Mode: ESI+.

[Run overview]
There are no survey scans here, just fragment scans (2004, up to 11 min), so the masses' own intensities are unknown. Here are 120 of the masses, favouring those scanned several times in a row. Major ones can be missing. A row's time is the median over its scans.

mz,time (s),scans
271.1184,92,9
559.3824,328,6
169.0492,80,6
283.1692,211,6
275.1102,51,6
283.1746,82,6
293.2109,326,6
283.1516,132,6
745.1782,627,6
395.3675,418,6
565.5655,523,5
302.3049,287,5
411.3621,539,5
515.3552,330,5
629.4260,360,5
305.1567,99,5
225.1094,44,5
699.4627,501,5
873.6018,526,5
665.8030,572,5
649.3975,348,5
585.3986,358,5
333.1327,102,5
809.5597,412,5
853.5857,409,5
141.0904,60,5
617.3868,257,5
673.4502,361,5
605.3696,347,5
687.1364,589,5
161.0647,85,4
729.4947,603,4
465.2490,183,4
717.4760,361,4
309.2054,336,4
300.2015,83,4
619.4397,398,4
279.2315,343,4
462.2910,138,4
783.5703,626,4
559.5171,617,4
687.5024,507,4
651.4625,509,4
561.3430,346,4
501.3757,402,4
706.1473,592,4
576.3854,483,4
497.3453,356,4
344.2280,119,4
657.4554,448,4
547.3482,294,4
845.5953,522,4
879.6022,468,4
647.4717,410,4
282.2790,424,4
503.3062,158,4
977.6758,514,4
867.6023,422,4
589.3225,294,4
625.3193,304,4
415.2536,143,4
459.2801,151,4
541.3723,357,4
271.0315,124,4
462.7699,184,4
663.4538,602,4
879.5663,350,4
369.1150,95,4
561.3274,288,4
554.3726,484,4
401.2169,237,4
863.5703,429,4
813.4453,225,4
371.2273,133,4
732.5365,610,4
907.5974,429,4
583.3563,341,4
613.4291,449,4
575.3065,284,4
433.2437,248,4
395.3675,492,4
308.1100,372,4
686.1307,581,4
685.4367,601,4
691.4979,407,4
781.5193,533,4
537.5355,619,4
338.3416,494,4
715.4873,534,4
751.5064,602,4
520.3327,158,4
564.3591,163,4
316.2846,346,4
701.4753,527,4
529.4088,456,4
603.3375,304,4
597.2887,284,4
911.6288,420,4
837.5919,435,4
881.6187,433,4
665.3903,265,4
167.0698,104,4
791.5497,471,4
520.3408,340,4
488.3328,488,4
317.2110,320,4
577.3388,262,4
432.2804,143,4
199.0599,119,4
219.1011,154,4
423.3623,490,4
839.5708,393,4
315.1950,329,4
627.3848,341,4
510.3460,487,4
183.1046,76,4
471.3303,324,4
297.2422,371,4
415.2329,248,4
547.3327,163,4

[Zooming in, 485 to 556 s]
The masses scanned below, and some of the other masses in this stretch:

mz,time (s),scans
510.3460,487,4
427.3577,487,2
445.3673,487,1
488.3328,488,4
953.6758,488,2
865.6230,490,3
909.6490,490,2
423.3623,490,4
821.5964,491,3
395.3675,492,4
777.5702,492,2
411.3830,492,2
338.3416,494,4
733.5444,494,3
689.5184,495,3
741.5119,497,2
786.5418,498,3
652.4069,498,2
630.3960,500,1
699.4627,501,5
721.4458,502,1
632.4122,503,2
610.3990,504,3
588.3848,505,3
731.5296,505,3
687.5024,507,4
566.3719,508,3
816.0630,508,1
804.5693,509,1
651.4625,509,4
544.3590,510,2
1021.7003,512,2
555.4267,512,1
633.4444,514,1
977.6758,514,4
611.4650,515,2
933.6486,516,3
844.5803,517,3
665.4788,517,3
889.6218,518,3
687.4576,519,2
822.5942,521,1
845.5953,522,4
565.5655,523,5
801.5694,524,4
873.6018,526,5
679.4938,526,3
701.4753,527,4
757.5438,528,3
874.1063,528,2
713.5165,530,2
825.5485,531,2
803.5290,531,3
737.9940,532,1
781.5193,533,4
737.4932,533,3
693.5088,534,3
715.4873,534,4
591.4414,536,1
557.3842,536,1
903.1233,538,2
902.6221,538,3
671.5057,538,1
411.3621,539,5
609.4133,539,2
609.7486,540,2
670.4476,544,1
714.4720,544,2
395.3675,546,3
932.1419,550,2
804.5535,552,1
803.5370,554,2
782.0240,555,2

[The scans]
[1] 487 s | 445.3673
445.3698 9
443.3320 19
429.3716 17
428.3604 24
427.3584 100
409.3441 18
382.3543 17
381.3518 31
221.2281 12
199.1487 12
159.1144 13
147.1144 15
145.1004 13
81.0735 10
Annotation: The ion is C29H49O3+.
Annotated peaks:
145.1004 = C11H13+
199.1487 = C15H19+
381.3518 = C28H45+ (loss of CH2O2 + H2O)
409.3441 = C29H45O+ (loss of 2 H2O)
427.3584 = C29H47O2+ (loss of H2O)
445.3698 = C29H49O3+ precursor
Ranked candidates for C29H48O3 [M+H]+:
23-methylergosta-7, 22-diene-3beta, 5alpha, 6beta-triol, CC(=CC(C)C1CCC2C3=CC(O)C4(O)CC(O)CCC4(C)C3CCC21C)C(C)C(C)C, p=0.10
24-ethylcholesta-7,22E-diene-3beta,5alpha,6beta-triol, CCC(C=CC(C)C1CCC2C3=CC(O)C4(O)CC(O)CCC4(C)C3CCC21C)C(C)C, p=0.07
globosterol, CC(C)C(C)CC=CC(C)C1CCC2C3=CC(O)C4(O)CC(O)CCC4(C)C3CCC21C, p=0.05
not listed, p=0.78

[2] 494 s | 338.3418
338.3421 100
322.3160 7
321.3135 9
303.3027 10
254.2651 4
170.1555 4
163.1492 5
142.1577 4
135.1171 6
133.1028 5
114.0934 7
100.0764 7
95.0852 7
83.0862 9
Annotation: The ion is C22H44NO+.

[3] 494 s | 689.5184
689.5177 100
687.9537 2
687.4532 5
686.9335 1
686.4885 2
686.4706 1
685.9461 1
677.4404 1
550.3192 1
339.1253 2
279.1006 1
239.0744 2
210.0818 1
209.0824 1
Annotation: Best ion formula, uncertain: C36H74NaO10+. This ion alone may not settle the call.

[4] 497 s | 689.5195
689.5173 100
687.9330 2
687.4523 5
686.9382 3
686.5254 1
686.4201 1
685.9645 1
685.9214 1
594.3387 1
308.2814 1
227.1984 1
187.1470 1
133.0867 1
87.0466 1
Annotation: Best ion formula, uncertain: C36H74NaO10+. This ion alone may not settle the call.

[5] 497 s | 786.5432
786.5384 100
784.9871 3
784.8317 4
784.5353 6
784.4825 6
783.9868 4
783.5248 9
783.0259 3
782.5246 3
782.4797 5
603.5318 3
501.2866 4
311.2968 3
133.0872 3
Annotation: Best ion formula, uncertain: C46H77NO7P+. This scan alone may not settle the call.

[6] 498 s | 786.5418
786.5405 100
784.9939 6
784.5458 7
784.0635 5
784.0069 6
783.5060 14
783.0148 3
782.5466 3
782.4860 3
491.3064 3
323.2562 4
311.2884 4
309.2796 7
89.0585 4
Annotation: Best ion formula, uncertain: C46H77NO7P+. This scan alone may not settle the call.

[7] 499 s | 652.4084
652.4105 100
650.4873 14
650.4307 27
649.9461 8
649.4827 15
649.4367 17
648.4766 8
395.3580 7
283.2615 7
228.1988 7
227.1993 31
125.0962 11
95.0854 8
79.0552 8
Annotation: By mass alone: 125.0962 C8H13O+, 95.0854 C7H11+.

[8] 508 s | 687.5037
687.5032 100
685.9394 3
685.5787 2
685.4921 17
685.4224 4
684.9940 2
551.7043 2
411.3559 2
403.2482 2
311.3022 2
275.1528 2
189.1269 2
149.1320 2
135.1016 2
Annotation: By mass alone: 149.1320 C11H17+, 135.1016 C6H15O3+.

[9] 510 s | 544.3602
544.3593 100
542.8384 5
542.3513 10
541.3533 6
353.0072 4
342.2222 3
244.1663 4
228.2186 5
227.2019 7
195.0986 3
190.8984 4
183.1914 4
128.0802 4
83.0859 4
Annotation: By mass alone: 83.0859 C6H11+.

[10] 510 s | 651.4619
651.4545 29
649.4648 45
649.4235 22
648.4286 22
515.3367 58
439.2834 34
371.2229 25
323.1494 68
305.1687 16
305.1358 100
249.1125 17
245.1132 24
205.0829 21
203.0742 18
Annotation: No confident match or formula.

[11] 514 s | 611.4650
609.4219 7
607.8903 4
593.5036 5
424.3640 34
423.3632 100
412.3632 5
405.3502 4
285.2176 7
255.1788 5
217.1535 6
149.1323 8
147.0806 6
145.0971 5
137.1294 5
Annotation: C39H63O5+; most likely C39H62O5 as [M+H]+. No structure assigned. This scan alone may not settle the call.
Annotated peaks:
147.0806 = C10H11O+
149.1323 = C11H17+
405.3502 = C30H45+
423.3632 = C30H47O+

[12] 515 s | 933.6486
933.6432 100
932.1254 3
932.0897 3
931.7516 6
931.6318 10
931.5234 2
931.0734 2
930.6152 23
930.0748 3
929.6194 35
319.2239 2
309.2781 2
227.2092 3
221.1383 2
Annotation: Best ion formula, uncertain: C48H94NaO15+. This ion alone may not settle the call.

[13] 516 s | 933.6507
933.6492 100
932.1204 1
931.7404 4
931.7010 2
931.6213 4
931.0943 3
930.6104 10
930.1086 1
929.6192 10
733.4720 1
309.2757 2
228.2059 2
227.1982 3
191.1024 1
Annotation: Best ion formula, uncertain: C48H94NaO15+. This ion alone may not settle the call.

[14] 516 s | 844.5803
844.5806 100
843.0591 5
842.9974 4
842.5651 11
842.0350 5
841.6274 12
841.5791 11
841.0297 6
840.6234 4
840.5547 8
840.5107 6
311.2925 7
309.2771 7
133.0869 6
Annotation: Best ion formula, uncertain: C47H84NNaO8P+. This ion alone may not settle the call.

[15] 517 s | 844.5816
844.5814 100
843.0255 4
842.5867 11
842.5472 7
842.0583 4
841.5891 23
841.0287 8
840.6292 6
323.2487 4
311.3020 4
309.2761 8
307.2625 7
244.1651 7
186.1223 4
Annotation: Best ion formula, uncertain: C47H84NNaO8P+. This ion alone may not settle the call.

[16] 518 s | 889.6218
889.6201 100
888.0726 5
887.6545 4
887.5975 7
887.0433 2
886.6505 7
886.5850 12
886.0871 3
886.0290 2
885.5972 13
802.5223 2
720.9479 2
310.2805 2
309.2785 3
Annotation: Best ion formula, uncertain: C46H90NaO14+. This scan alone may not settle the call.

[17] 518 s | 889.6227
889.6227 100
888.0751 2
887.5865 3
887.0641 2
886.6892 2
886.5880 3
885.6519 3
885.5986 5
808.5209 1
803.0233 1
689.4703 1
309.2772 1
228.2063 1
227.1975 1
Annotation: Best ion formula, uncertain: C46H90NaO14+. This scan alone may not settle the call.

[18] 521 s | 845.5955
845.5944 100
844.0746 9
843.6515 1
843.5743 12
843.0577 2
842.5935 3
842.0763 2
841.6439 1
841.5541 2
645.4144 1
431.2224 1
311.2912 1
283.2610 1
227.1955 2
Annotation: Best ion formula, uncertain: C44H86NaO13+. This scan alone may not settle the call.

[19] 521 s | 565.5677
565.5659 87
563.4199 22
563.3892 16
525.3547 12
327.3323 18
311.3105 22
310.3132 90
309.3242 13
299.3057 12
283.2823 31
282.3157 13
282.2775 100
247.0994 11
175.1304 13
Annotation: Best ion formula, uncertain: C36H73N2O2+.

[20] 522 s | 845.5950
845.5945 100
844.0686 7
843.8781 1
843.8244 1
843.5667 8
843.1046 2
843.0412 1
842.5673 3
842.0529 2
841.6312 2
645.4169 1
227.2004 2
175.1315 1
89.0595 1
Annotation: Best ion formula, uncertain: C44H86NaO13+. This scan alone may not settle the call.

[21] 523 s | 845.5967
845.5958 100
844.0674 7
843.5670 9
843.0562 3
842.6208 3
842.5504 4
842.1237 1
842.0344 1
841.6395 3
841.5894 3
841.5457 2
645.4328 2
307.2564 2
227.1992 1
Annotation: Best ion formula, uncertain: C44H86NaO13+. This scan alone may not settle the call.

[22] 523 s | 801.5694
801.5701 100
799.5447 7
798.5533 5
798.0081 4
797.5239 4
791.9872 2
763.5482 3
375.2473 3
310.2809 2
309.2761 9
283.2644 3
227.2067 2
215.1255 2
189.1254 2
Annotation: Best ion formula, uncertain: C42H82NaO12+. This scan alone may not settle the call.

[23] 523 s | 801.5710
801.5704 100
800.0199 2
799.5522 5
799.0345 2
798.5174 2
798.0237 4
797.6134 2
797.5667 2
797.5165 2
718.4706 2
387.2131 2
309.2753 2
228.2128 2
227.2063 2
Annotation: Best ion formula, uncertain: C42H82NaO12+. This scan alone may not settle the call.

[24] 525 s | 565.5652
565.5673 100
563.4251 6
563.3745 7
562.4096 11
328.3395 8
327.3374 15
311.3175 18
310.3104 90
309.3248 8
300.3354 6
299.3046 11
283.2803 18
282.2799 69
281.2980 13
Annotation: [M+H]+ of C36H72N2O2; probably N-[2-(hexadecanoylamino)ethyl]octadecanamide, CCCCCCCCCCCCCCCCCC(=O)NCCNC(=O)CCCCCCCCCCCCCCC or a near isomer. Class: Fatty Acyls.
Annotated peaks:
282.2799 = C18H36NO+
299.3046 = C18H39N2O+
309.3248 = C20H41N2+
310.3104 = C20H40NO+
327.3374 = C20H43N2O+
565.5673 = C36H73N2O2+ precursor

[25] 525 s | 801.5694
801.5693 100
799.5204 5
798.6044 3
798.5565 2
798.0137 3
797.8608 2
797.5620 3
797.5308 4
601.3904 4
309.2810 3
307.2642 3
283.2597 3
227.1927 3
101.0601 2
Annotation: Best ion formula, uncertain: C42H82NaO12+. This scan alone may not settle the call.

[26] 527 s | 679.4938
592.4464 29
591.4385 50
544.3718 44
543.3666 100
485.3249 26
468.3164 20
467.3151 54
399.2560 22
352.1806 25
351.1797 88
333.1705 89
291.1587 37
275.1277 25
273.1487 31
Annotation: Candidate ion formulas, none certain: C43H67O6+ 0.35.

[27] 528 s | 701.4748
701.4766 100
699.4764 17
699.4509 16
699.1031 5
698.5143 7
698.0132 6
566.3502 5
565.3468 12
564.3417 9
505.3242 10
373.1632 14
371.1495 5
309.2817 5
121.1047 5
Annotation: Best ion formula, uncertain: C38H70O9P+.

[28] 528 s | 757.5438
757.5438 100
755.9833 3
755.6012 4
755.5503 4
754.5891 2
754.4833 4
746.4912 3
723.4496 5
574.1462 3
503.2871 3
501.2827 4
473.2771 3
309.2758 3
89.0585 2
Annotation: Best ion formula, uncertain: C40H78NaO11+. This ion alone may not settle the call.

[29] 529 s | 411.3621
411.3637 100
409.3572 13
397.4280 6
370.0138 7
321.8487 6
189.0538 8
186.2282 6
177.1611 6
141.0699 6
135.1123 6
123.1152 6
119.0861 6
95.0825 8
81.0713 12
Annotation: Best ion formula, uncertain: C29H47O+. This scan alone may not settle the call.

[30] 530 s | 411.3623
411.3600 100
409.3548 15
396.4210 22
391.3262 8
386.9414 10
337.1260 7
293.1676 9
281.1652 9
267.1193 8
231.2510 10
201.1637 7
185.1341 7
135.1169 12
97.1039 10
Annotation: Best ion formula, uncertain: C29H47O+. This scan alone may not settle the call.

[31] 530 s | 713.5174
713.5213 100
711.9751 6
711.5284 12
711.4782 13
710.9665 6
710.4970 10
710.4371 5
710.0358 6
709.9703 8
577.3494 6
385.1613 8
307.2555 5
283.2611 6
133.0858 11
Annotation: By mass alone: 133.0858 C6H13O3+. Possible markers: 133.0858 (polyethylene glycol unit).

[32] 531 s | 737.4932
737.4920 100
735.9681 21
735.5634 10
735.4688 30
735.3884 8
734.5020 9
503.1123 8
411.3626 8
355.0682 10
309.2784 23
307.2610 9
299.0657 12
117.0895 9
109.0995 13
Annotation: Not annotated.

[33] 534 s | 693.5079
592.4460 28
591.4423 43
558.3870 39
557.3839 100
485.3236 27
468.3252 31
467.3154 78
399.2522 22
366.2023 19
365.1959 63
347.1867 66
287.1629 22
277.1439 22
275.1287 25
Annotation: Unknown.

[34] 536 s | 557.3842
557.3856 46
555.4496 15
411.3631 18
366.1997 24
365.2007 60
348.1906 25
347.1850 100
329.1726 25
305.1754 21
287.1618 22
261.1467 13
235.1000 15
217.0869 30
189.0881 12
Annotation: No annotation.

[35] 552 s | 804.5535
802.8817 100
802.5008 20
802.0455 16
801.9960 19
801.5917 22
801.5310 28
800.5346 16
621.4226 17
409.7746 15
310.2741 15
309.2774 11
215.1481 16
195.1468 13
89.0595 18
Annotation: Best ion formula, uncertain: C46H79NO8P+.

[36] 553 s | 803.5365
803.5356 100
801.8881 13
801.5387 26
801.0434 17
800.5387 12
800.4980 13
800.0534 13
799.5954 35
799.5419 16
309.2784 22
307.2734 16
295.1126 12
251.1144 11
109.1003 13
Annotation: By mass alone: 109.1003 C8H13+.

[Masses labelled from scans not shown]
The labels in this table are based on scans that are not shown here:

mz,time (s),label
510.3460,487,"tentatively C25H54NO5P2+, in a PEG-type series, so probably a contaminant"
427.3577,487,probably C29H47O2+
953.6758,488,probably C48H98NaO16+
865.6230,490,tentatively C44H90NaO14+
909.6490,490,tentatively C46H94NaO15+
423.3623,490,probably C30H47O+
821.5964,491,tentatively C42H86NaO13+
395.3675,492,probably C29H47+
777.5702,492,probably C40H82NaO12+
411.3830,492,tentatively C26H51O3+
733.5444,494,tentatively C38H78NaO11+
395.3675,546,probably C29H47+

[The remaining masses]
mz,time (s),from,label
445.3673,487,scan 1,C29H49O3+
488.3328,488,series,"likely an ethoxylated polymer, one of a series 44.026 Da apart in neutral mass"
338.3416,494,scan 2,probably C22H44NO+
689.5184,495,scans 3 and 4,tentatively C36H74NaO10+
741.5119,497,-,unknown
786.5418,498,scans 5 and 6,tentatively C46H77NO7P+
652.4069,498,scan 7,unknown
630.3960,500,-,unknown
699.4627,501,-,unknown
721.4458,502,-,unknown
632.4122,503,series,"likely an ethoxylated polymer, one of a series 44.026 Da apart in neutral mass"
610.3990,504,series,"likely an ethoxylated polymer, one of a series 44.026 Da apart in neutral mass"
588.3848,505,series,"likely an ethoxylated polymer, one of a series 44.026 Da apart in neutral mass"
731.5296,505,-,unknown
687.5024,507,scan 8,unknown
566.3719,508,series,"likely an ethoxylated polymer, one of a series 44.026 Da apart in neutral mass"
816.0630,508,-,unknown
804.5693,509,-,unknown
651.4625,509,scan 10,unknown
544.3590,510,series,"likely an ethoxylated polymer, one of a series 44.026 Da apart in neutral mass"
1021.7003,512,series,"likely an ethoxylated polymer, one of a series 44.026 Da apart in neutral mass"
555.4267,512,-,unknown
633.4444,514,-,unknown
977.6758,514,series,"likely an ethoxylated polymer, one of a series 44.026 Da apart in neutral mass"
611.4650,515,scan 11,probably C39H62O5 [M+H]+
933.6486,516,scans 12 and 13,"tentatively C48H94NaO15+, in a PEG-type series, so probably a contaminant"
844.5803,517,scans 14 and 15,tentatively C47H84NNaO8P+
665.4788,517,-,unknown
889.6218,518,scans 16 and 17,"tentatively C46H90NaO14+, in a PEG-type series, so probably a contaminant"
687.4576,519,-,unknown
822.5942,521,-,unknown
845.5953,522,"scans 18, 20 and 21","tentatively C44H86NaO13+, in a PEG-type series, so probably a contaminant"
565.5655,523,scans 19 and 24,"likely N-[2-(hexadecanoylamino)ethyl]octadecanamide or an isomer, C36H72N2O2 [M+H]+, usually a lab contaminant"
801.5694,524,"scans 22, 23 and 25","tentatively C42H82NaO12+, in a PEG-type series, so probably a contaminant"
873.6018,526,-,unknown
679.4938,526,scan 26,unknown
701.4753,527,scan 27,tentatively C38H70O9P+
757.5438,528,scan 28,"tentatively C40H78NaO11+, in a PEG-type series, so probably a contaminant"
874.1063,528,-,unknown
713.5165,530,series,"likely an ethoxylated polymer, one of a series 44.026 Da apart in neutral mass"
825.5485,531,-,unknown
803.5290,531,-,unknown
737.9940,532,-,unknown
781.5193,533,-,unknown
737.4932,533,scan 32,unknown
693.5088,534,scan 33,unknown
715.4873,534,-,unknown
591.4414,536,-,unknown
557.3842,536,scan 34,unknown
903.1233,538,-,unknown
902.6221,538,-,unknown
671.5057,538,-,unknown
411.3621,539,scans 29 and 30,tentatively C29H47O+
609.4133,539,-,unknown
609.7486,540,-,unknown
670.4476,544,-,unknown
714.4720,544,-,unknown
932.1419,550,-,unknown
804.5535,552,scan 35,tentatively C46H79NO8P+
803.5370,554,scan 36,unknown
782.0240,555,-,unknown